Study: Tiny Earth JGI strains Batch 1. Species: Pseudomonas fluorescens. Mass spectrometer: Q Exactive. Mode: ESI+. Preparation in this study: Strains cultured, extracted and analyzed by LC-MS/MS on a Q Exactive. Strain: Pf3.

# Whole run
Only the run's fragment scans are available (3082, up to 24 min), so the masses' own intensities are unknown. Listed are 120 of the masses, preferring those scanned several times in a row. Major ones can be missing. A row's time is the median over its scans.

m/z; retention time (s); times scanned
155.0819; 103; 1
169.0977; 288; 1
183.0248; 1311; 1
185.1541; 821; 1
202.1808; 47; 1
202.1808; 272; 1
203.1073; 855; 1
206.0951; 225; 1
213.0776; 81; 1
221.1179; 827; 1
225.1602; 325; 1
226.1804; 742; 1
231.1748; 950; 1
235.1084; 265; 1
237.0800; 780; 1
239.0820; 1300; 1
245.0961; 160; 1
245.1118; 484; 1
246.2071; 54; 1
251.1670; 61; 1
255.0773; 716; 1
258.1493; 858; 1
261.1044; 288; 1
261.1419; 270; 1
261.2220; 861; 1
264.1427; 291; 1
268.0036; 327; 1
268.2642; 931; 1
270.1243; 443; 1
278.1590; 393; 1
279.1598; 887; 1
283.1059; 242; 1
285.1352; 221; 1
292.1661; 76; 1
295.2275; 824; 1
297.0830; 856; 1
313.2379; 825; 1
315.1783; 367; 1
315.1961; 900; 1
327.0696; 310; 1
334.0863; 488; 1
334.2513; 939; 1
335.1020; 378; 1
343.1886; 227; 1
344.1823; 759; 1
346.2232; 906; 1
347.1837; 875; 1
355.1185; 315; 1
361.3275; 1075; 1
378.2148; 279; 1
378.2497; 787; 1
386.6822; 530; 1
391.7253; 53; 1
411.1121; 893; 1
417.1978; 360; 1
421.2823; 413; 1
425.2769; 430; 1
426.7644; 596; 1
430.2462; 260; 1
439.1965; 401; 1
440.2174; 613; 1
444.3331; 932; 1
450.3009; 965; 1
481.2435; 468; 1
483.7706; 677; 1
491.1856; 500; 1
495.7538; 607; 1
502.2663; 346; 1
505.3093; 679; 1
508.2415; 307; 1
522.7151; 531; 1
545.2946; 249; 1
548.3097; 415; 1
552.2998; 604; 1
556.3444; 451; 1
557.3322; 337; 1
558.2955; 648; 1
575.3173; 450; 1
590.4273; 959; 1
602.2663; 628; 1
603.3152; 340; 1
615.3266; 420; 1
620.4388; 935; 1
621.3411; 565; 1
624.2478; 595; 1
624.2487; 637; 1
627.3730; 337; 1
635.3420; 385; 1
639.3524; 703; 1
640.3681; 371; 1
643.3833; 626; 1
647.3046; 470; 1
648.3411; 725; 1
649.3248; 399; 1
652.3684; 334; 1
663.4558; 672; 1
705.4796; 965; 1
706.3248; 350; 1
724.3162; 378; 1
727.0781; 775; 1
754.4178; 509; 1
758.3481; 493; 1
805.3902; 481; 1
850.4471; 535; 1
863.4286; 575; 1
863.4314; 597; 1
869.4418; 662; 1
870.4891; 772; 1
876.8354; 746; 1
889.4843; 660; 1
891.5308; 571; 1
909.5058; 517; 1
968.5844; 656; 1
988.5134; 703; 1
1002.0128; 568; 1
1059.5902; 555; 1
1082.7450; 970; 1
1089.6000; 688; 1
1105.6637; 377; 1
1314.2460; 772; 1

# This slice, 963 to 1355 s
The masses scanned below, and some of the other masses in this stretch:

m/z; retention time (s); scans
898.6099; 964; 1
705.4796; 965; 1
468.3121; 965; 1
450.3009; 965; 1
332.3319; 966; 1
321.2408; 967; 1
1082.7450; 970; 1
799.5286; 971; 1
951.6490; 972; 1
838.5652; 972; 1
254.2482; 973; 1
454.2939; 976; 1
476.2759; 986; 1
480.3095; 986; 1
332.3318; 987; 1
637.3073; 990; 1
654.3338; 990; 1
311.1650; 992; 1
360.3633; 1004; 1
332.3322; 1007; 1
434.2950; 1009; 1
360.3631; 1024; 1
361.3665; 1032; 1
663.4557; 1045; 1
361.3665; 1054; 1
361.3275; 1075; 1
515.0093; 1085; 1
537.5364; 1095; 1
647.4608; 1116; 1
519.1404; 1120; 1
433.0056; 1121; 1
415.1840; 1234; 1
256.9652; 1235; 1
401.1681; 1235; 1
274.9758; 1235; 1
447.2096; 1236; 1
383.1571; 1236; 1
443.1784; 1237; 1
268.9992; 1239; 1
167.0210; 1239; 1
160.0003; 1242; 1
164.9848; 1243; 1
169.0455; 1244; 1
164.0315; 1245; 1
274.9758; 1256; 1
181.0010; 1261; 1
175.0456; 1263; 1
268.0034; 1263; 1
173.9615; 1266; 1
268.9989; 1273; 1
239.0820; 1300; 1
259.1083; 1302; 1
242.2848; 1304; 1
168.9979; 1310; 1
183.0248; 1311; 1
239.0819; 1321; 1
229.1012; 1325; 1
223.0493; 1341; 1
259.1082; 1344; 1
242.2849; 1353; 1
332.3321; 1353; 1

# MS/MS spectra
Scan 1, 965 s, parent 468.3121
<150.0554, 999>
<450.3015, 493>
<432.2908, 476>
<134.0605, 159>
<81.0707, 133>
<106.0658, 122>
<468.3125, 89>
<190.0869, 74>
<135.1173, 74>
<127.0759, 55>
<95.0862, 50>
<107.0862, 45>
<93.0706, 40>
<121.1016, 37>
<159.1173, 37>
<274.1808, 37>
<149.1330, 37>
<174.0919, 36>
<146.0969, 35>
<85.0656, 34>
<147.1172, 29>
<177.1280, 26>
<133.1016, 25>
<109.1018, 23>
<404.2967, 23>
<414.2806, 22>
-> The ion is C29H42NO4+. Estimated probability 0.99.

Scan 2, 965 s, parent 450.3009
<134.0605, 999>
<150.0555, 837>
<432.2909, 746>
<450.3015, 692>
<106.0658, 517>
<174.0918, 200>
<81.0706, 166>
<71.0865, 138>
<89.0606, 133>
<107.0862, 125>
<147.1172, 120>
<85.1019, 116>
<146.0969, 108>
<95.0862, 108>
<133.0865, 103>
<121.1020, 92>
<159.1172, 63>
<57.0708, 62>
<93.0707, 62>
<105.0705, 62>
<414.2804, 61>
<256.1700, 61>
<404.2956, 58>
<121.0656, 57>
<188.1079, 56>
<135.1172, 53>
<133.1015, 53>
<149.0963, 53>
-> Mass differences fit H2O to 432.2909. Best ion formula, uncertain: C29H40NO3+. Estimated probability 0.70.

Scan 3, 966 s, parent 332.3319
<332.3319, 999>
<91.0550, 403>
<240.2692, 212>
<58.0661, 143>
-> [M]+ of C23H42N: Benzyl-dimethyl-tetradecylammonium, CCCCCCCCCCCCCC[N+](C)(C)Cc1ccccc1, or an isomer much like it. Estimated probability 0.97. Class: Benzene and substituted derivatives.

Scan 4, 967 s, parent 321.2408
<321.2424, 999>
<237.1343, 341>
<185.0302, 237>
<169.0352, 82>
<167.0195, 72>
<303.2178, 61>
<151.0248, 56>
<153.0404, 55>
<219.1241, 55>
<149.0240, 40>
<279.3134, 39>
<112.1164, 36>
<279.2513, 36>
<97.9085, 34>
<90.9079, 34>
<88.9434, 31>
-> The ion is C18H34NaO3+. Another ion of the same compound would help confirm this.

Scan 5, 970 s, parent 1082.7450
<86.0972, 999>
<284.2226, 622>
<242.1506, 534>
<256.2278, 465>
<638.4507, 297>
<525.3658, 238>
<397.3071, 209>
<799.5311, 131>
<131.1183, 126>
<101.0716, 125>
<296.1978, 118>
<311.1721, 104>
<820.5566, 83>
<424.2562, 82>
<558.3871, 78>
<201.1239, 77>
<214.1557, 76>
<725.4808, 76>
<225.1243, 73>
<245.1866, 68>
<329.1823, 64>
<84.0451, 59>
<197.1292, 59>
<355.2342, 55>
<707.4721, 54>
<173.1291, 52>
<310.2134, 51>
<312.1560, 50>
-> Best ion formula, uncertain: C54H100N9O13+. Estimated probability 0.83.
Ranked candidates for C54H99N9O13 [M+H]+:
- Syringafactin A, CCCCCCCC(O)CC(=O)NC(CC(C)C)C(=O)NC(CC(C)C)C(=O)NC(CCC(N)=O)C(=O)NC(CC(C)C)C(=O)NC(C(=O)NC(C(=O)NC(CC(C)C)C(=O)NC(CC(C)C)C(=O)O)C(C)C)C(C)O, p=19%
- Virginiafactin B, CCCCCCCC(O)CC(=O)NC(CC(C)C)C(=O)NC(CC(C)C)C(=O)NC(CCC(N)=O)C(=O)NC(CC(C)C)C(=O)NC(CO)C(=O)NC(C(=O)NC(CC(C)C)C(=O)NC(CC(C)C)C(=O)O)C(C)CC, p=16%
- something else, p=65%

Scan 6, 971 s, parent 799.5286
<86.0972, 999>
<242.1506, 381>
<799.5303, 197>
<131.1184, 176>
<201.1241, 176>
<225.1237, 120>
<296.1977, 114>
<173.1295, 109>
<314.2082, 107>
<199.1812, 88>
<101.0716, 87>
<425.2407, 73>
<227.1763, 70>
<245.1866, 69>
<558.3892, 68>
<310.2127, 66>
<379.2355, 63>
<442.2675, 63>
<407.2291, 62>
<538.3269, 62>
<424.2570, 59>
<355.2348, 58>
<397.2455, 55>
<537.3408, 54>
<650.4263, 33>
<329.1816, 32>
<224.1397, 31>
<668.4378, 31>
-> Fragments with one fitting formula: 173.1295 C8H17N2O2+, 131.1184 C6H15N2O+, 101.0716 C4H9N2O+, 86.0972 C5H12N+. Commonly read as 86.0972 (leucine or isoleucine immonium), though other structures fit. No formula scored well. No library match.

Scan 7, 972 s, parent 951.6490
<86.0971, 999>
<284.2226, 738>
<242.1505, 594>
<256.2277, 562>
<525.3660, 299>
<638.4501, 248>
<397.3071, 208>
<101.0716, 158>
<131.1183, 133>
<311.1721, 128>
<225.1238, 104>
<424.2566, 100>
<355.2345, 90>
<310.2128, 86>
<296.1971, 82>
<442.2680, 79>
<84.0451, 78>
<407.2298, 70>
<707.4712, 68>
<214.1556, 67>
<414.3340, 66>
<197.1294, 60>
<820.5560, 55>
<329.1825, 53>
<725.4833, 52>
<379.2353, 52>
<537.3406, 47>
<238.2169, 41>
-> Fragments with one fitting formula: 131.1183 C6H15N2O+, 101.0716 C4H9N2O+, 86.0971 C5H12N+, 84.0451 C4H6NO+. Commonly read as 86.0971 (leucine or isoleucine immonium), though other structures fit. No formula scored well. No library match.

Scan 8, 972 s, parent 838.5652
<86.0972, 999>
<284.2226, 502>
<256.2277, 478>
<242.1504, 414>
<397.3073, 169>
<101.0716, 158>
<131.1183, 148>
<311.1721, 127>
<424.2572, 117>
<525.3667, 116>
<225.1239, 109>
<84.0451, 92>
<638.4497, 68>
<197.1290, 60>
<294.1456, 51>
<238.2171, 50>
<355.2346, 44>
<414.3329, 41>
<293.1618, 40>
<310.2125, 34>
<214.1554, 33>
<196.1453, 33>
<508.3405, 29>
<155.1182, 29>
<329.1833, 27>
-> Fragments with one fitting formula: 131.1183 C6H15N2O+, 101.0716 C4H9N2O+, 86.0972 C5H12N+, 84.0451 C4H6NO+. Commonly read as 86.0972 (leucine or isoleucine immonium), though other structures fit. No formula scored well. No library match.

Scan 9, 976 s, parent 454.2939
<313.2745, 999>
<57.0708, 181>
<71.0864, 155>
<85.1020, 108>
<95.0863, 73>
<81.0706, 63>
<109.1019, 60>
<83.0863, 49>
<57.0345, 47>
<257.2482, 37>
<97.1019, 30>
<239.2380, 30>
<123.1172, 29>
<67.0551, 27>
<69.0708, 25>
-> Level 3: LPE 16:0 | C21H44NO7P | [M+H]+.

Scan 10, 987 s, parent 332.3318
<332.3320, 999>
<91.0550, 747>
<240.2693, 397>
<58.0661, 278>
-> [M]+ of C23H42N: Benzyl-dimethyl-tetradecylammonium, CCCCCCCCCCCCCC[N+](C)(C)Cc1ccccc1, or an isomer much like it. Estimated probability 0.97.

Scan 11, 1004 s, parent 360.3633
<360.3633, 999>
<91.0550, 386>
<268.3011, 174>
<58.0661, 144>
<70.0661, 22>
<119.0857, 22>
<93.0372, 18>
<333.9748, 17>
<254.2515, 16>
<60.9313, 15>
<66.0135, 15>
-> [M]+ of C25H46N: Cetalkonium, CCCCCCCCCCCCCCCC[N+](C)(C)Cc1ccccc1, or an isomer much like it. Estimated probability 0.96.

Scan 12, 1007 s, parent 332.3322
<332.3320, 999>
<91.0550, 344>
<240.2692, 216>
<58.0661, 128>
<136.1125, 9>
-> [M]+ of C23H42N: Benzyl-dimethyl-tetradecylammonium, CCCCCCCCCCCCCC[N+](C)(C)Cc1ccccc1, or an isomer much like it. Estimated probability 0.97. Class: Benzene and substituted derivatives.

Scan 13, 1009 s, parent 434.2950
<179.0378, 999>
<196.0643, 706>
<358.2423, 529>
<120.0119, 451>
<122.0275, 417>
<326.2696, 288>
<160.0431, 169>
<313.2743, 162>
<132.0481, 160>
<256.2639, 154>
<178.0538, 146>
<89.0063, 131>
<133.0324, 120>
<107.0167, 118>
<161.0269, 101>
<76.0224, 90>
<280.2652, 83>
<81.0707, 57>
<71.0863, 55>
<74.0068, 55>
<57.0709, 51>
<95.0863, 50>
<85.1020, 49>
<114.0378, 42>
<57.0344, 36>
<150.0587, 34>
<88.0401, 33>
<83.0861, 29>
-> [M+H]+ of C22H43NO5S; a weak lead is CCCCCCCCCCCCCCCC(=O)NC(CSCC(O)CO)C(=O)O or something close to it. Estimated probability 0.51. Class: Carboxylic acids and derivatives.

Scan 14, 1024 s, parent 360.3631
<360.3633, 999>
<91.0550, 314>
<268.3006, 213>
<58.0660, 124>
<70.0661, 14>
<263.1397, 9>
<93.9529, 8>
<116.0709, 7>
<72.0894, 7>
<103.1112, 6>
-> [M]+ of C25H46N: Cetalkonium, CCCCCCCCCCCCCCCC[N+](C)(C)Cc1ccccc1, or an isomer much like it. Estimated probability 0.97.

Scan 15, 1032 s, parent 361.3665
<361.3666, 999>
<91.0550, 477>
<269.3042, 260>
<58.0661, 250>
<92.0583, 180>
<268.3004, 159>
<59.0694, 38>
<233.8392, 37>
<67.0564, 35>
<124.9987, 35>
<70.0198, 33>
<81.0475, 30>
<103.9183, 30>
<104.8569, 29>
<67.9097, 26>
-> [M]+ of C25H46N: Cetalkonium, CCCCCCCCCCCCCCCC[N+](C)(C)Cc1ccccc1, or an isomer much like it. The selected precursor is its M+1 isotope peak. Estimated probability 0.90.

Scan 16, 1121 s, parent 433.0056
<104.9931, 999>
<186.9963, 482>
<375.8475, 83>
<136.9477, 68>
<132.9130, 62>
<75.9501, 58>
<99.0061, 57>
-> Candidate ion formulas, none certain: C10H15N2O13P2+ 0.36. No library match.

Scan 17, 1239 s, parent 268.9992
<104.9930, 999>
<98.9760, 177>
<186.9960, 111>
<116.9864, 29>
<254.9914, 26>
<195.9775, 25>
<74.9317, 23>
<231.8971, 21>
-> Likely salt cluster ion: C6H9O6Na4+. Estimated probability 0.97.

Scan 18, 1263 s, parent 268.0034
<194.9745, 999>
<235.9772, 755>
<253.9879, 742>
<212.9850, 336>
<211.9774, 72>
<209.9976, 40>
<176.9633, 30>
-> Likely inorganic or metal-containing ion. Estimated probability 0.80.

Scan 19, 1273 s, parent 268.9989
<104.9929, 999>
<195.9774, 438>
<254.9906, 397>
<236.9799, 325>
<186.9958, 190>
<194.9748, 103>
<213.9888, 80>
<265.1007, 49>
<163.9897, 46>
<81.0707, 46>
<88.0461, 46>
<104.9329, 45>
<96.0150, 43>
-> Likely salt cluster ion: C6H9O6Na4+. Estimated probability 0.97.

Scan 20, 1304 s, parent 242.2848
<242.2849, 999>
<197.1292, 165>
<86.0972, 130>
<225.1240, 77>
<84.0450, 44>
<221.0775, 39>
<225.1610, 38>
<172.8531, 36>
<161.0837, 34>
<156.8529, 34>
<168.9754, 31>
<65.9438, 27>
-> Best ion formula, uncertain: C16H36N+.

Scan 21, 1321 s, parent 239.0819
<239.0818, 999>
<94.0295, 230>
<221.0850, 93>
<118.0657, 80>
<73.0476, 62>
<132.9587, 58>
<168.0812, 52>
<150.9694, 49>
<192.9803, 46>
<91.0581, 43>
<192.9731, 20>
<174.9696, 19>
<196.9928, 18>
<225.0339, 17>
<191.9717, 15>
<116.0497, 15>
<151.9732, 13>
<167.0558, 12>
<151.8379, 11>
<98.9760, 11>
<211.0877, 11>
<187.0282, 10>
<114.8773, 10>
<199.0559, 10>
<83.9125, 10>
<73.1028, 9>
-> C14H11N2O2+; most likely C14H10N2O2 as [M+H]+. No structure assigned. Estimated probability 0.92.
Ranked candidates for C14H10N2O2 [M+H]+:
- 3-benzylpyrrolo[1,2-a]pyrazine-1,4-dione, O=C1N=C(Cc2ccccc2)C(=O)n2cccc21, p=16%
- something else, p=84%

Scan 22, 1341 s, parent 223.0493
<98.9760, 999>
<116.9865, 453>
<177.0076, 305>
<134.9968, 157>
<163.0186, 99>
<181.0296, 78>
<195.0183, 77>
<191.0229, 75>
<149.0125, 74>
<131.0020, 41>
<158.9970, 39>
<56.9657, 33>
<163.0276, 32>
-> Likely calcium adduct ion: CaC6H15O6+. Estimated probability 0.97.

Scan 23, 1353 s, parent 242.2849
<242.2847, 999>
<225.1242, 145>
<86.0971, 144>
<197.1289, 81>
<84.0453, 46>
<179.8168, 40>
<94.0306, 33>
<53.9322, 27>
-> Best ion formula, uncertain: C16H36N+.

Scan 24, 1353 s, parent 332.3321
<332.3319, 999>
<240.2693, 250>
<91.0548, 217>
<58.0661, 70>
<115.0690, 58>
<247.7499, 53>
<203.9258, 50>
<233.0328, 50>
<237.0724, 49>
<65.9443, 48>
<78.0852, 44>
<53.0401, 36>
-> Fragments with one fitting formula: 91.0548 C7H7+. Commonly read as 91.0548 (benzyl or tropylium), though other structures fit. Candidate ion formulas, none certain: C23H42N+ 0.33. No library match.

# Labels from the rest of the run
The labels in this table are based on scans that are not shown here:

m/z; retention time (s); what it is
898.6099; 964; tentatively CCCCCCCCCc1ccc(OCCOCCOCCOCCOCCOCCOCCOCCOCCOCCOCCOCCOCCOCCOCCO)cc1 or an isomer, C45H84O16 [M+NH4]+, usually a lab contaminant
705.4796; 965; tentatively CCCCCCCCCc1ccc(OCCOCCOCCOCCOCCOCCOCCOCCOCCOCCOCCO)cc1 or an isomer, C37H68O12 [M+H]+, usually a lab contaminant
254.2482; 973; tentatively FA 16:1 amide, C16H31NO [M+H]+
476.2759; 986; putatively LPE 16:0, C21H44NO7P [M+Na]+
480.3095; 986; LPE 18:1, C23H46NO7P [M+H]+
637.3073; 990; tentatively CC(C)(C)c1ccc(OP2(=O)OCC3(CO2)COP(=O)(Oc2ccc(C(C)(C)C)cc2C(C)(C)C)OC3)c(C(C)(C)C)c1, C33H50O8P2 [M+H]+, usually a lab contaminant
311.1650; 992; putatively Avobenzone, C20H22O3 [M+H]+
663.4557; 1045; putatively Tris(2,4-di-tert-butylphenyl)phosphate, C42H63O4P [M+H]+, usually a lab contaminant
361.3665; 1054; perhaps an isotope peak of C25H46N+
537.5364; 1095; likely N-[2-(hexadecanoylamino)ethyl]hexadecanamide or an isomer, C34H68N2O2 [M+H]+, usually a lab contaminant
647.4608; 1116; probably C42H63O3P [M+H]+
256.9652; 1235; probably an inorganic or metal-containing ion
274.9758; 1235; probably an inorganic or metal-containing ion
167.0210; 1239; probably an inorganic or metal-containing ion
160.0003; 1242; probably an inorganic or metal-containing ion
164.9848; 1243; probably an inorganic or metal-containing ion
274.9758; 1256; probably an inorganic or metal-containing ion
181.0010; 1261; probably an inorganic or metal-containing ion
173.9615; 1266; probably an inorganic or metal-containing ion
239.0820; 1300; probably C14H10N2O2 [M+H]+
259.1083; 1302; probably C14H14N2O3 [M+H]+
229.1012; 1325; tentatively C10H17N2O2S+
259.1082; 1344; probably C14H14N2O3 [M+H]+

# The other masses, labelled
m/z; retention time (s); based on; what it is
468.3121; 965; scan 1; C29H42NO4+
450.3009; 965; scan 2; tentatively C29H40NO3+
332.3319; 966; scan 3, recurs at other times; Benzyl-dimethyl-tetradecylammonium or an isomer, C23H42N [M]+, usually a lab contaminant (perhaps background, or a peak's tail)
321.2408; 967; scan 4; probably C18H34NaO3+
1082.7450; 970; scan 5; tentatively C54H100N9O13+
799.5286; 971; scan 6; unlabelled
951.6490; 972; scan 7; unlabelled
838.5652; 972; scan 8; unlabelled
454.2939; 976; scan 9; LPE 16:0, C21H44NO7P [M+H]+
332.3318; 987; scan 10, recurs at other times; Benzyl-dimethyl-tetradecylammonium or an isomer, C23H42N [M]+, usually a lab contaminant (perhaps background, or a peak's tail)
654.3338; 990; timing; probably [M+NH4]+ of the molecule that gives 637.3073 (C33H50O8P2), usually a lab contaminant
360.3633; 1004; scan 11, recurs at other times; Cetalkonium or an isomer, C25H46N [M]+, usually a lab contaminant (perhaps background, or a peak's tail)
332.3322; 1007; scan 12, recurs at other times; Benzyl-dimethyl-tetradecylammonium or an isomer, C23H42N [M]+, usually a lab contaminant (perhaps background, or a peak's tail)
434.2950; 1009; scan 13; tentatively CCCCCCCCCCCCCCCC(=O)NC(CSCC(O)CO)C(=O)O or an isomer, C22H43NO5S [M+H]+
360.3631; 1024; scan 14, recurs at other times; Cetalkonium or an isomer, C25H46N [M]+, usually a lab contaminant (perhaps background, or a peak's tail)
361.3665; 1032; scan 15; perhaps an isotope peak of C25H46N+
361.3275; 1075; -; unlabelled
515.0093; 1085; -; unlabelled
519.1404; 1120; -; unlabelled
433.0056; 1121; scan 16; unlabelled
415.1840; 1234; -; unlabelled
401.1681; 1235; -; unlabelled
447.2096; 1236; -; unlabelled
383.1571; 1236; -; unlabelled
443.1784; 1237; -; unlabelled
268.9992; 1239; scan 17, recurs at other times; probably a salt cluster ion (perhaps background, or a peak's tail)
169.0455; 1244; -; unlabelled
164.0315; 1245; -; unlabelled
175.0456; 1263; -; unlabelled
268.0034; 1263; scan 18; probably an inorganic or metal-containing ion
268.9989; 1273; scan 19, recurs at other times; probably a salt cluster ion (perhaps background, or a peak's tail)
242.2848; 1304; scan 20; tentatively C16H36N+
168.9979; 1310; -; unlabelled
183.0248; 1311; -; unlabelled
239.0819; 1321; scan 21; probably C14H10N2O2 [M+H]+
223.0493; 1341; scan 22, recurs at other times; probably a calcium adduct ion (perhaps background, or a peak's tail)
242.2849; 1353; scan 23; tentatively C16H36N+
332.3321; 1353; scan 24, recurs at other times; unlabelled (perhaps background, or a peak's tail)

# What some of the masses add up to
- At 990 s, 2 masses probably come from one molecule, tentatively CC(C)(C)c1ccc(OP2(=O)OCC3(CO2)COP(=O)(Oc2ccc(C(C)(C)C)cc2C(C)(C)C)OC3)c(C(C)(C)C)c1 (C33H50O8P2), usually a lab contaminant: 637.3073 [M+H]+ and 654.3338 [M+NH4]+.